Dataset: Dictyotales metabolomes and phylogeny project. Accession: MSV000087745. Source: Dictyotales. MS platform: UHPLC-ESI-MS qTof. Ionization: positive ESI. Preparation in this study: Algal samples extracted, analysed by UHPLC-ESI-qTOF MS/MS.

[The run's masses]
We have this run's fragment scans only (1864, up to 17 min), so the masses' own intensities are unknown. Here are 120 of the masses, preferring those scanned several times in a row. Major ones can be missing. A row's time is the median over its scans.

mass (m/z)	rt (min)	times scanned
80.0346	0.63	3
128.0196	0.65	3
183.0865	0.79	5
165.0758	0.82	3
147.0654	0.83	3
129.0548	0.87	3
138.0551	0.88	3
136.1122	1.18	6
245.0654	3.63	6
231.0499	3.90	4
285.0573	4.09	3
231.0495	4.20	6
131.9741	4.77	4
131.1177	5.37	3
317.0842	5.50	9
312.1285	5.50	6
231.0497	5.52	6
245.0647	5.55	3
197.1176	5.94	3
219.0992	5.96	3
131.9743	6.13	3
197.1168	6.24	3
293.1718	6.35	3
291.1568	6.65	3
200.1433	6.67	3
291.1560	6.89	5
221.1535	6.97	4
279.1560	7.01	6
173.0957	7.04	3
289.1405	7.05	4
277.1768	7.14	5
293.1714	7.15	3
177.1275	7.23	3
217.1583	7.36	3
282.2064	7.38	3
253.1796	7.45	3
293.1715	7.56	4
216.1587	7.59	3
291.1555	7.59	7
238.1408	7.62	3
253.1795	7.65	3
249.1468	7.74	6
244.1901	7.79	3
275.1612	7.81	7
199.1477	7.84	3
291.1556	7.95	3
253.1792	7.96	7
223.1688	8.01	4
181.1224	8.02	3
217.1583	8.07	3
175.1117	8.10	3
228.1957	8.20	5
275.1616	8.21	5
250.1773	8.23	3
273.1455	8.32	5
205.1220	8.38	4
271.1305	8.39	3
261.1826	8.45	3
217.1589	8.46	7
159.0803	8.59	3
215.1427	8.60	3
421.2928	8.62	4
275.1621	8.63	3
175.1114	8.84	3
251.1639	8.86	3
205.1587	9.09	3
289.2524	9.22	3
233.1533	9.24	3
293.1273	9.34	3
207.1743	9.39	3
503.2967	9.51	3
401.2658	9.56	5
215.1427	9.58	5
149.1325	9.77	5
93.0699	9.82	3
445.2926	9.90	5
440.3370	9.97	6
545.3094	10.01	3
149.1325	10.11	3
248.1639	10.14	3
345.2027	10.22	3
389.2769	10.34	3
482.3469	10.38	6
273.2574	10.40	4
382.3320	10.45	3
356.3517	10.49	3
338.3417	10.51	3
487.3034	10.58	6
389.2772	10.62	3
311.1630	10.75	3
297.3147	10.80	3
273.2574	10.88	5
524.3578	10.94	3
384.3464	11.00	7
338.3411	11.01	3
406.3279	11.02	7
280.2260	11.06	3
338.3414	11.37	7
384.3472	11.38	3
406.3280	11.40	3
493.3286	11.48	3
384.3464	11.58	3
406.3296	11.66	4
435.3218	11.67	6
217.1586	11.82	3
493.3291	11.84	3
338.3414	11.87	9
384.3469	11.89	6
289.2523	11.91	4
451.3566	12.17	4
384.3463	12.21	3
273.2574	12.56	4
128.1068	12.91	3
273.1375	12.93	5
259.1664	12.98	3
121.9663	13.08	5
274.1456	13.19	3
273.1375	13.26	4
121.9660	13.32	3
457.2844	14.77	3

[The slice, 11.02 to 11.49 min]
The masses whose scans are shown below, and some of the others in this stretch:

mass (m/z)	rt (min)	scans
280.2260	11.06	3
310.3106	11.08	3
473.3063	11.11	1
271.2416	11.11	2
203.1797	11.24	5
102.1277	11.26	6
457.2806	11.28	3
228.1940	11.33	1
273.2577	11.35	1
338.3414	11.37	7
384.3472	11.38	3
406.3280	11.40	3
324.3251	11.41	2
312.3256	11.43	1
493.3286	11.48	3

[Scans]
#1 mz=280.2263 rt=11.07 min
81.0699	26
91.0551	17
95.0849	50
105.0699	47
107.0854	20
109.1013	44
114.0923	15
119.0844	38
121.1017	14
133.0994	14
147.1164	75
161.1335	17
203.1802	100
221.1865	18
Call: Fragments with one fitting formula: 147.1164 C11H15+, 109.1013 C8H13+, 107.0854 C8H11+, 105.0699 C8H9+, 95.0849 C7H11+, 81.0699 C6H9+. Formula: undetermined. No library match.

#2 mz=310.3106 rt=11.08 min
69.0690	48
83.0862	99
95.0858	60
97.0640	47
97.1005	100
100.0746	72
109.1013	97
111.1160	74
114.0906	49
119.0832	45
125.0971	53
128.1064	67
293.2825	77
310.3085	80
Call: The ion is C20H40NO+. This scan alone may not settle the call.

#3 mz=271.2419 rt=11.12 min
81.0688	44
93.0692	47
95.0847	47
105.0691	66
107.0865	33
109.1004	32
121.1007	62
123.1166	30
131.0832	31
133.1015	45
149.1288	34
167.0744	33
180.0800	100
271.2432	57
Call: The ion is C20H31+.

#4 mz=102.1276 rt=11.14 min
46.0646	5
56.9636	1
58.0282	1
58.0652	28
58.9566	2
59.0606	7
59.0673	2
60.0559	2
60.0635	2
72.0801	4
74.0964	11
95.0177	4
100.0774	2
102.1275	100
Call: Tentatively Triethylamine, CCN(CC)CC (C6H15N, [M+H]+). This scan alone may not settle the call. Estimated probability 0.61.
Peak formulas, by exact mass: 46.0646: C2H8N+ loss of C4H8 | 58.0652: C3H8N+ loss of C3H8 | 72.0801: C4H10N+ loss of C2H6 | 74.0964: C4H12N+ loss of C2H4 | 102.1275: C6H16N+ (precursor)
Ranked candidates for C6H15N [M+H]+: Triethylamine, CCN(CC)CC 0.61 | something else 0.39

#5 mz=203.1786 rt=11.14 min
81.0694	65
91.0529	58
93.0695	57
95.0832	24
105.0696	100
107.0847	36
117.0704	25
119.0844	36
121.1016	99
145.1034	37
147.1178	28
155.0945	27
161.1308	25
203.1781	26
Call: The ion is C15H23+.

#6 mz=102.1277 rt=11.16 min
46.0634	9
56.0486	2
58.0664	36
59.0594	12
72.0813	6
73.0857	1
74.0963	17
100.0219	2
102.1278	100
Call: The ion is C6H16N+. This scan alone may not settle the call.

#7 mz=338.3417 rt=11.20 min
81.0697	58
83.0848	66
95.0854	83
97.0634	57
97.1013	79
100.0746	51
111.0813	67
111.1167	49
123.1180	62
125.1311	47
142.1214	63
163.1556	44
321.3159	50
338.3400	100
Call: The ion is C22H44NO+. This scan alone may not settle the call.

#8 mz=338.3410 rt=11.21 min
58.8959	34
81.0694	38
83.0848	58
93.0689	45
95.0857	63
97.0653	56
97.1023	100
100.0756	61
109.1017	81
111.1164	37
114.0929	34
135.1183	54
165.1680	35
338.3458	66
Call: Fragments with one fitting formula: 111.1164 C8H15+, 100.0756 C5H10NO+, 95.0857 C7H11+, 81.0694 C6H9+. Formula: undetermined. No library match.

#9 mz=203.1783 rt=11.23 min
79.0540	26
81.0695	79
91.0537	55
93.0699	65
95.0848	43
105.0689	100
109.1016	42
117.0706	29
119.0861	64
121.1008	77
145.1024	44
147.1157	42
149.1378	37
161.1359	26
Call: The ion is C15H23+. Estimated probability 0.95.
Peak formulas, by exact mass: 79.0540: C6H7+ loss of C9H16 | 81.0695: C6H9+ loss of C9H14 | 91.0537: C7H7+ loss of C8H16 | 93.0699: C7H9+ loss of C8H14 | 95.0848: C7H11+ loss of C8H12 | 105.0689: C8H9+ loss of C7H14 | 109.1016: C8H13+ loss of C7H10 | 117.0706: C9H9+ loss of C6H14 | 119.0861: C9H11+ loss of C6H12 | 121.1008: C9H13+ loss of C6H10
Ranked candidates for C15H24O [M+H-H2O]+: b-Caryophyllene oxide, C=C1CCC2OC2(C)CCC2C1CC2(C)C 0.26 | something else 0.74

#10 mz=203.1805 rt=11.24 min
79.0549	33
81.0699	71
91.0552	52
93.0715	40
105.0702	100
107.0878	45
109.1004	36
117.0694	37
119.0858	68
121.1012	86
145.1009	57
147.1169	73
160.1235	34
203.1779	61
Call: Fragments with one fitting formula: 147.1169 C11H15+, 145.1009 C11H13+, 121.1012 C9H13+, 119.0858 C9H11+, 117.0694 C9H9+, 105.0702 C8H9+, 81.0699 C6H9+. Formula: undetermined. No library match.

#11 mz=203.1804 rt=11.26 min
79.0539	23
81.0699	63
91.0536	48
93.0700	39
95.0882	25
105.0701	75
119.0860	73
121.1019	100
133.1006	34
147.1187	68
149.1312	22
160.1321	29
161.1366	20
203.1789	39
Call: Mass differences fit C4H8 to 147.1187. Fragments with one fitting formula: 133.1006 C10H13+, 105.0701 C8H9+, 93.0700 C7H9+, 91.0536 C7H7+, 81.0699 C6H9+, 79.0539 C6H7+. Formula: undetermined. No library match.

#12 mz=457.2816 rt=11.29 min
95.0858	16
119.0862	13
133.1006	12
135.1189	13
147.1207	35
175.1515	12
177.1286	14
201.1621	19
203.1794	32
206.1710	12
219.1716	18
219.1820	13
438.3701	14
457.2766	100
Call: Fragments with one fitting formula: 133.1006 C10H13+, 95.0858 C7H11+. Formula: undetermined. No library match.

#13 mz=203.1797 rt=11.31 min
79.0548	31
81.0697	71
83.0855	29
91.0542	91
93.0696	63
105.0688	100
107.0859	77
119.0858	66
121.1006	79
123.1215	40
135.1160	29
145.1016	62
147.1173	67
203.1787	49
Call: Tentative composition C15H23+. This scan alone may not settle the call. Estimated probability 0.72.
Peak formulas, by exact mass: 79.0548: C6H7+ loss of C9H16 | 81.0697: C6H9+ loss of C9H14 | 83.0855: C6H11+ loss of C9H12 | 91.0542: C7H7+ loss of C8H16 | 93.0696: C7H9+ loss of C8H14 | 105.0688: C8H9+ loss of C7H14 | 107.0859: C8H11+ loss of C7H12 | 119.0858: C9H11+ loss of C6H12 | 121.1006: C9H13+ loss of C6H10 | 135.1160: C10H15+ loss of C5H8 | 145.1016: C11H13+ loss of C4H10 | 147.1173: C11H15+ loss of C4H8 | 203.1787: C15H23+ (precursor)
Ranked candidates for C15H24O [M+H-H2O]+: b-Caryophyllene oxide, C=C1CCC2OC2(C)CCC2C1CC2(C)C 0.17 | something else 0.83

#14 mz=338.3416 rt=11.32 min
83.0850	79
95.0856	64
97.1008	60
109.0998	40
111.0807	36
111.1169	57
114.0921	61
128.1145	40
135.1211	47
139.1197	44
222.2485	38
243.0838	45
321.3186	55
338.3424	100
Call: Tentatively the lipid FA 22:1 amide (C22H43NO, [M+H]+).

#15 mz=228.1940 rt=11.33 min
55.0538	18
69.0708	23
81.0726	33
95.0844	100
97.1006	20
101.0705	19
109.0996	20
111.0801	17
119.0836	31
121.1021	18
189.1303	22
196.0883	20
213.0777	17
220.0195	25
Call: Fragments with one fitting formula: 111.0801 C7H11O+, 97.1006 C7H13+, 55.0538 C4H7+. Formula: undetermined. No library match.

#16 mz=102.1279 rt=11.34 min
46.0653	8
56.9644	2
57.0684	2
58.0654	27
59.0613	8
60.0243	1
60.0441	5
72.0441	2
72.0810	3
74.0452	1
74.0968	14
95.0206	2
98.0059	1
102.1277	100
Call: Tentative composition C6H16N+. This spectrum alone may not be enough to confirm it. Estimated probability 0.65.
Peak formulas, by exact mass: 46.0653: C2H8N+ loss of C4H8 | 58.0654: C3H8N+ loss of C3H8 | 72.0810: C4H10N+ loss of C2H6 | 74.0968: C4H12N+ loss of C2H4 | 102.1277: C6H16N+ (precursor)
Ranked candidates for C6H15N [M+H]+: Triethylamine, CCN(CC)CC 0.44 | something else 0.56

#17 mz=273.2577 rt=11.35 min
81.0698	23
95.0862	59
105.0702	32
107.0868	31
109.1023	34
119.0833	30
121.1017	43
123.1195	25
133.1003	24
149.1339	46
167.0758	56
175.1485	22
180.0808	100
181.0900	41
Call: Tentative composition C20H33+.

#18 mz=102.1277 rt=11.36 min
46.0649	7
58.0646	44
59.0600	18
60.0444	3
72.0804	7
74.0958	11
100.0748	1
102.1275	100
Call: [M+H]+ of C6H15N, probably Triethylamine, CCN(CC)CC. Estimated probability 0.82. Likely class: Organonitrogen compounds.
Peak formulas, by exact mass: 46.0649: C2H8N+ loss of C4H8 | 58.0646: C3H8N+ loss of C3H8 | 72.0804: C4H10N+ loss of C2H6 | 74.0958: C4H12N+ loss of C2H4 | 102.1275: C6H16N+ (precursor)
Ranked candidates for C6H15N [M+H]+: Triethylamine, CCN(CC)CC 0.82 | something else 0.18

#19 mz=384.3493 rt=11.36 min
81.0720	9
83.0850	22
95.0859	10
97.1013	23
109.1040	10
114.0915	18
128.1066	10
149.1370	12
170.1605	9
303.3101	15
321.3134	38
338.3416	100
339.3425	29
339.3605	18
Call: Fragments with one fitting formula: 128.1066 C7H14NO+, 114.0915 C6H12NO+, 97.1013 C7H13+, 95.0859 C7H11+, 83.0850 C6H11+. Formula: undetermined. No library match.

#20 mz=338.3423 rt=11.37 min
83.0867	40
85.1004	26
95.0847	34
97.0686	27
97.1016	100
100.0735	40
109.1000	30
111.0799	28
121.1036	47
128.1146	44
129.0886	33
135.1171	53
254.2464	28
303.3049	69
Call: Mass differences fit H2O + NH3 to 303.3049. Fragments with one fitting formula: 135.1171 C10H15+, 111.0799 C7H11O+, 97.1016 C7H13+. Formula: undetermined. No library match.

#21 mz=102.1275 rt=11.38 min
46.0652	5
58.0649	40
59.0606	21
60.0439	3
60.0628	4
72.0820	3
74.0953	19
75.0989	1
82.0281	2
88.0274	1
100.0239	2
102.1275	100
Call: Tentatively Triethylamine, CCN(CC)CC (C6H15N, [M+H]+). This spectrum alone may not be enough to confirm it. Estimated probability 0.58.
Peak formulas, by exact mass: 46.0652: C2H8N+ loss of C4H8 | 58.0649: C3H8N+ loss of C3H8 | 102.1275: C6H16N+ (precursor)
Ranked candidates for C6H15N [M+H]+: Triethylamine, CCN(CC)CC 0.58 | something else 0.42

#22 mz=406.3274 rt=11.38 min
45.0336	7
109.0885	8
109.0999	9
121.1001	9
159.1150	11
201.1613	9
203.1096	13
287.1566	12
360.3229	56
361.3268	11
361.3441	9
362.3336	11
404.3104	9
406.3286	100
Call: Likely formula C23H45NO3 ([M+Na]+, ion C23H45NNaO3+). Another ion of the same compound would help confirm this. Estimated probability 0.75.
Peak formulas, by exact mass: 45.0336: C2H5O+ | 121.1001: C9H13+ | 360.3229: C22H43NNaO+ loss of CH2O2 | 406.3286: C23H45NNaO3+ (precursor)

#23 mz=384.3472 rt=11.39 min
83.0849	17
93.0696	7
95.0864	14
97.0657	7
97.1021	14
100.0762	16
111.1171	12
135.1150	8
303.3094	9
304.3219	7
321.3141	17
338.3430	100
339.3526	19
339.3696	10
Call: Comes out with scan 22, and together they fit one molecule, C23H45NO3, as [M+Na]+ there and [M+H]+ here. So this ion is probably C23H46NO3+.

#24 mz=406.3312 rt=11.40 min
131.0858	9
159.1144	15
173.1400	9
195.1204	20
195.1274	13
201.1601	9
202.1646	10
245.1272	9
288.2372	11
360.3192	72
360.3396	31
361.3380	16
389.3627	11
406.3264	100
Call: Fragments with one fitting formula: 131.0858 C10H11+. Formula: undetermined. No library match.

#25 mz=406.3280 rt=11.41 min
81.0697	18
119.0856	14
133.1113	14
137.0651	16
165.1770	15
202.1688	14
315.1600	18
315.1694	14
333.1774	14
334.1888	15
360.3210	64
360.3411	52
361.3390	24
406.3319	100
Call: Fragments with one fitting formula: 119.0856 C9H11+, 81.0697 C6H9+. Formula: undetermined. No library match.

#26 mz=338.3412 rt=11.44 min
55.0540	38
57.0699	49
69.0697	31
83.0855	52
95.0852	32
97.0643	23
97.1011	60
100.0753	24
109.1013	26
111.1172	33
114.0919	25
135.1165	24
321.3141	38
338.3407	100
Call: The ion is C22H44NO+. Estimated probability 1.00. Likely class: Fatty Acyls.
Peak formulas, by exact mass: 55.0540: C4H7+ | 57.0699: C4H9+ | 69.0697: C5H9+ | 83.0855: C6H11+ | 95.0852: C7H11+ | 97.0643: C6H9O+ | 97.1011: C7H13+ | 100.0753: C5H10NO+ | 109.1013: C8H13+ | 111.1172: C8H15+ | 114.0919: C6H12NO+ | 135.1165: C10H15+ | 321.3141: C22H41O+ loss of NH3 | 338.3407: C22H44NO+ (precursor)

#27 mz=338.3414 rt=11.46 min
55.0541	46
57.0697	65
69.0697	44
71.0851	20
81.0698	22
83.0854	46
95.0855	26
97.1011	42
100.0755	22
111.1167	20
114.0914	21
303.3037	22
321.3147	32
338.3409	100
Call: FA 22:1 amide, C22H43NO, [M+H]+ (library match). Double-bond position and branching are not determined.
Peak formulas, by exact mass: 55.0541: C4H7+ | 57.0697: C4H9+ | 69.0697: C5H9+ | 71.0851: C5H11+ | 81.0698: C6H9+ | 83.0854: C6H11+ | 95.0855: C7H11+ | 97.1011: C7H13+ | 100.0755: C5H10NO+ | 111.1167: C8H15+ | 114.0914: C6H12NO+ | 303.3037: C22H39+ loss of H2O + NH3 | 321.3147: C22H41O+ loss of NH3 | 338.3409: C22H44NO+ (precursor)

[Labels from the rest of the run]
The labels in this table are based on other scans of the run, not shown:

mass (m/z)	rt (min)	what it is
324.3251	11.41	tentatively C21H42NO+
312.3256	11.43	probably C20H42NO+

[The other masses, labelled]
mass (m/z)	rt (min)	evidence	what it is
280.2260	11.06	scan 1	no label
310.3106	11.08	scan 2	probably C20H40NO+
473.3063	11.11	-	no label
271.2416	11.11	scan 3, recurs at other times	probably C20H31+ (perhaps background, or a peak's tail)
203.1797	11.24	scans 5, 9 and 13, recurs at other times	probably C15H23+ (perhaps background, or a peak's tail)
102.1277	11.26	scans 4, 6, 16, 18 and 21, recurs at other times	likely Triethylamine, C6H15N [M+H]+, usually a lab contaminant (perhaps background, or a peak's tail)
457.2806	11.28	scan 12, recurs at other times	no label (perhaps background, or a peak's tail)
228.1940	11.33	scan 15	no label
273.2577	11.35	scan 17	tentatively C20H33+
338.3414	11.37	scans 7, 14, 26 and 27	putatively FA 22:1 amide, C22H43NO [M+H]+, usually a lab contaminant
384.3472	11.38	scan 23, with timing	probably [M+H]+ of the molecule that gives 406.3280 (C23H45NO3)
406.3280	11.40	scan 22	probably C23H45NO3 [M+Na]+
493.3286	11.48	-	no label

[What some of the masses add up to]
- At 11.40 min, 2 masses probably come from one molecule, C23H45NO3: 406.3280 [M+Na]+ and 384.3472 [M+H]+.